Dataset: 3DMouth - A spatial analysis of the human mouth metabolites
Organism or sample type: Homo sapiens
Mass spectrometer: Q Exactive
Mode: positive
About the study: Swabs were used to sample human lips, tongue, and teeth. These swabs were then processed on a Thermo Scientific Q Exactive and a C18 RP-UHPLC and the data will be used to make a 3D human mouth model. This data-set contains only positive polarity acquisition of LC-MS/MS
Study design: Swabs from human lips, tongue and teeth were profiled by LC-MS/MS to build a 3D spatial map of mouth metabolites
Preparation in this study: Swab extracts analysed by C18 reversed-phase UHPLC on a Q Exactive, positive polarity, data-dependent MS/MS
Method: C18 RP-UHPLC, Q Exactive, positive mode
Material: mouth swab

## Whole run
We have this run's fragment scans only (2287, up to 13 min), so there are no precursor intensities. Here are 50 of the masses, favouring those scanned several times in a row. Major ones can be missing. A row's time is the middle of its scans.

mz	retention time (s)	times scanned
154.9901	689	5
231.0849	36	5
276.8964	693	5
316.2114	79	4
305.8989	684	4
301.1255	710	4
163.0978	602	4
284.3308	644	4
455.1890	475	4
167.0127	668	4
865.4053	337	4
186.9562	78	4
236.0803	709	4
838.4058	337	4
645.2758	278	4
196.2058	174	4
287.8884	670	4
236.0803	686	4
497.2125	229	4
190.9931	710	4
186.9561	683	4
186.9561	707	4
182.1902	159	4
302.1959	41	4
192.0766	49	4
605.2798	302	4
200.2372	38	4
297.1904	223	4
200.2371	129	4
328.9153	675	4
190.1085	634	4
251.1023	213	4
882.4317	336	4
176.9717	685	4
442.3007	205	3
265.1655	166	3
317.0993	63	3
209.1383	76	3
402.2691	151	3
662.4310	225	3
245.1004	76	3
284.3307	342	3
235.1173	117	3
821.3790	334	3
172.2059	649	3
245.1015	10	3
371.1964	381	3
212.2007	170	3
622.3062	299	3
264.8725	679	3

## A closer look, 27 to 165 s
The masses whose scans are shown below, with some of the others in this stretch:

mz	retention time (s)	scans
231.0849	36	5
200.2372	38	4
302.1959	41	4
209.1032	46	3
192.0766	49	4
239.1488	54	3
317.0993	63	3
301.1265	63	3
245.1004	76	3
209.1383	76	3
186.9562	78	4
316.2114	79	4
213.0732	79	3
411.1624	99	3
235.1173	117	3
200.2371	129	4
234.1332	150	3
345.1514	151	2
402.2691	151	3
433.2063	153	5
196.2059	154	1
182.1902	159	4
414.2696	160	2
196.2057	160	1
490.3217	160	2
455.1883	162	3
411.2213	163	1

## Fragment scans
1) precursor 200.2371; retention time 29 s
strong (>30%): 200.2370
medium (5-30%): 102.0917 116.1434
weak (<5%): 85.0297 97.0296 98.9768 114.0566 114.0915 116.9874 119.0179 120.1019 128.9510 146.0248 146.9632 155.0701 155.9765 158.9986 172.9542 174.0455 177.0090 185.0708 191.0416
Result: Ion formula probably C13H30N+.

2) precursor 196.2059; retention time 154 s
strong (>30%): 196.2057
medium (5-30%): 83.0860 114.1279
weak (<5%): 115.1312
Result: [M+H]+ of C13H25N, probably N,N-Dicyclohexylmethylamine, CN(C1CCCCC1)C1CCCCC1. Estimated probability 0.88. Likely class: Organonitrogen compounds.
Ranked candidates for C13H25N [M+H]+:
- N,N-Dicyclohexylmethylamine, CN(C1CCCCC1)C1CCCCC1, p=0.88
- N-hept-6-enylcyclohexanamine, C=CCCCCCNC1CCCCC1, p=0.05
- not listed, p=0.07
Peak formulas, by exact mass:
- m/z 196.2057 C13H26N+ precursor
- m/z 114.1279 C7H16N+ (*N(C)C1CCCCC1)
- m/z 83.0860 C6H11+ (*C1CCCCC1)

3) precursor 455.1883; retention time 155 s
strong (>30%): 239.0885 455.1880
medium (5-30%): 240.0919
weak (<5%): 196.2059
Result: Ion formula probably C20H32NaO10+. This ion alone may not settle the call. Estimated probability 0.66.
Peak formulas, by exact mass:
- m/z 455.1880 C20H32NaO10+ precursor
- m/z 239.0885 C10H16NaO5+

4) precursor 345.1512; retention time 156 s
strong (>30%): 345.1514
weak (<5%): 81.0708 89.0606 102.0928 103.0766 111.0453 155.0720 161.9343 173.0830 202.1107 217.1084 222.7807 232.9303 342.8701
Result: Ion formula probably C14H26NaO8+. A better scan would help confirm this.

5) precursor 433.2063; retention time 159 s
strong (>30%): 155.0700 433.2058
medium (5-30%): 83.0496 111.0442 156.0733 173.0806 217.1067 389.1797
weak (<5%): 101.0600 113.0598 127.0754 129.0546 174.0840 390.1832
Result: C18H34NaO10+; most likely C18H34O10 as [M+Na]+. No structure assigned. This ion alone may not settle the call. Estimated probability 0.78.
Peak formulas, by exact mass:
- m/z 433.2058 C18H34NaO10+ precursor
- m/z 217.1067 C10H17O5+
- m/z 129.0546 C6H9O3+
- m/z 127.0754 C7H11O2+
- m/z 111.0442 C6H7O2+
- m/z 83.0496 C5H7O+

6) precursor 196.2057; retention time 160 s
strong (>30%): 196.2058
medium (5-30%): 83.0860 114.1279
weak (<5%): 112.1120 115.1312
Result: [M+H]+ of C13H25N, probably N,N-Dicyclohexylmethylamine, CN(C1CCCCC1)C1CCCCC1. Estimated probability 0.88. Likely class: Organonitrogen compounds.
Ranked candidates for C13H25N [M+H]+:
- N,N-Dicyclohexylmethylamine, CN(C1CCCCC1)C1CCCCC1, p=0.88
- N-hept-6-enylcyclohexanamine, C=CCCCCCNC1CCCCC1, p=0.05
- not listed, p=0.07
Peak formulas, by exact mass:
- m/z 196.2058 C13H26N+ precursor
- m/z 114.1279 C7H16N+ (*N(C)C1CCCCC1)
- m/z 83.0860 C6H11+ (*C1CCCCC1)

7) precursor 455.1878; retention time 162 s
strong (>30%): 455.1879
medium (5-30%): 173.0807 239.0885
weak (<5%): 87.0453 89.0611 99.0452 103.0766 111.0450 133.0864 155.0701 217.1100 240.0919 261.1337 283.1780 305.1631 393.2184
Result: Ion formula probably C20H32NaO10+. This ion alone may not settle the call. Estimated probability 0.73.
Peak formulas, by exact mass:
- m/z 455.1879 C20H32NaO10+ precursor
- m/z 261.1337 C12H21O6+
- m/z 239.0885 C10H16NaO5+

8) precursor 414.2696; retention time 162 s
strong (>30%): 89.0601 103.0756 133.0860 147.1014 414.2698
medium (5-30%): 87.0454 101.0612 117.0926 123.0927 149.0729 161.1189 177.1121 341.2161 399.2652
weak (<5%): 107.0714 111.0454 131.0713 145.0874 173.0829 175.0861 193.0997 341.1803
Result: C18H40NO9+; most likely C18H36O9 as [M+NH4]+. No structure assigned. A better scan would help confirm this. Estimated probability 0.77.
Ranked candidates for C18H36O9 [M+NH4]+:
- CCOC(=O)CCOCCOCCOCCOCCOCCOCCOC, p=0.13
- COCCOCCOCCOCCOCCOCCOCCOCCC=O, p=0.03
- COCCOCCOCCOCCOCCOCCOCCOCC1CO1, p=0.03
- not listed, p=0.81
Peak formulas, by exact mass:
- m/z 414.2698 C18H40NO9+ precursor
- m/z 341.2161 C15H33O8+ (loss of C3H7NO)
- m/z 177.1121 C8H17O4+
- m/z 147.1014 C7H15O3+
- m/z 131.0713 C6H11O3+
- m/z 103.0756 C5H11O2+
- m/z 89.0601 C4H9O2+

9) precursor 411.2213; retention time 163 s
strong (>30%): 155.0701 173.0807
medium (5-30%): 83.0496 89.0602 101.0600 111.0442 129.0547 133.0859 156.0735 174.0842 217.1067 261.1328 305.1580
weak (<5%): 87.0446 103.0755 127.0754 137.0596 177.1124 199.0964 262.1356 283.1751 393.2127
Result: Tentatively O=C(O)CCCCC(=O)OCCOCCOCCOCCOCCOCCO or a related isomer (C18H34O10, [M+H]+). Estimated probability 0.51.
Ranked candidates for C18H34O10 [M+H]+:
- O=C(O)CCCCC(=O)OCCOCCOCCOCCOCCOCCO, p=0.37
- bis[2-[2-(2-hydroxyethoxy)ethoxy]ethyl] hexanedioate, O=C(CCCCC(=O)OCCOCCOCCO)OCCOCCOCCO, p=0.14
- not listed, p=0.49
Peak formulas, by exact mass:
- m/z 261.1328 C12H21O6+
- m/z 217.1067 C10H17O5+
- m/z 129.0547 C6H9O3+
- m/z 111.0442 C6H7O2+
- m/z 101.0600 C5H9O2+
- m/z 89.0602 C4H9O2+
- m/z 83.0496 C5H7O+

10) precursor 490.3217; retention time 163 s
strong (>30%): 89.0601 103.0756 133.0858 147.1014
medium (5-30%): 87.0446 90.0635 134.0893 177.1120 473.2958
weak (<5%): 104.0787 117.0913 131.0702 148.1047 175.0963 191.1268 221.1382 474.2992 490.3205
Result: [M+NH4]+ of C21H44O11, probably COCCOCCOCCOCCOCCOCCOCCOCCOCCOCCO. Estimated probability 0.75. Likely class: Organooxygen compounds.
Ranked candidates for C21H44O11 [M+NH4]+:
- COCCOCCOCCOCCOCCOCCOCCOCCOCCOCCO, p=0.75
- not listed, p=0.25
Peak formulas, by exact mass:
- m/z 490.3205 C21H48NO11+ precursor
- m/z 473.2958 C21H45O11+ (loss of NH3)
- m/z 177.1120 C8H17O4+
- m/z 147.1014 C7H15O3+ (*CCOCCOCCOC)
- m/z 103.0756 C5H11O2+ (*CCOCCOC)
- m/z 89.0601 C4H9O2+
- m/z 87.0446 C4H7O2+

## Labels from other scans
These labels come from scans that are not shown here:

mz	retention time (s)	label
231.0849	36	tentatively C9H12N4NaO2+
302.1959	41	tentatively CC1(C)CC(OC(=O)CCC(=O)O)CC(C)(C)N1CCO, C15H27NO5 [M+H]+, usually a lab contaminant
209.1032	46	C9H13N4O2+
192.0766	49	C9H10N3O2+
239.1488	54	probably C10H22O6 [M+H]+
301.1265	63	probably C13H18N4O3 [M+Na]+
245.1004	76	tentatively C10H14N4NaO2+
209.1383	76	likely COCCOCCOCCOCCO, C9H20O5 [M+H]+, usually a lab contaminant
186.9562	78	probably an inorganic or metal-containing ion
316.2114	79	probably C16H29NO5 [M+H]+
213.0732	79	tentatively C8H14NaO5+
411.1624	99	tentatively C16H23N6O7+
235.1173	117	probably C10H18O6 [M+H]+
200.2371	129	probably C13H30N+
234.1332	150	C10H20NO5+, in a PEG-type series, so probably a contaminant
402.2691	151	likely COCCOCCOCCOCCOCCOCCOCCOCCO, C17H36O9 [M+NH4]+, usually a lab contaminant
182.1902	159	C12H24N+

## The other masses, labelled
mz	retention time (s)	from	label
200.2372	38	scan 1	tentatively C13H30N+
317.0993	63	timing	probably [M+K]+ of the molecule that gives 301.1265 (C13H18N4O3)
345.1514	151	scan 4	tentatively C14H26NaO8+
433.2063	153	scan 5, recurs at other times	probably C18H34O10 [M+Na]+ (perhaps background, or a peak's tail)
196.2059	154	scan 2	likely N,N-Dicyclohexylmethylamine, C13H25N [M+H]+, usually a lab contaminant
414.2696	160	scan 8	probably C18H36O9 [M+NH4]+, in a PEG-type series, so probably a contaminant
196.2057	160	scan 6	likely N,N-Dicyclohexylmethylamine, C13H25N [M+H]+, usually a lab contaminant
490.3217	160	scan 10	likely COCCOCCOCCOCCOCCOCCOCCOCCOCCOCCO, C21H44O11 [M+NH4]+, usually a lab contaminant
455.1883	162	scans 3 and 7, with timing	tentatively C20H32NaO10+, though it may just be [M+2Na-H]+ of the molecule that gives 411.2213 (tentatively O=C(O)CCCCC(=O)OCCOCCOCCOCCOCCOCCO or an isomer), usually a lab contaminant
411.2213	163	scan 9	tentatively O=C(O)CCCCC(=O)OCCOCCOCCOCCOCCOCCO or an isomer, C18H34O10 [M+H]+, usually a lab contaminant

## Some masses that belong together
- At 63 s, 2 masses probably come from one molecule, C13H18N4O3: 301.1265 [M+Na]+ and 317.0993 [M+K]+.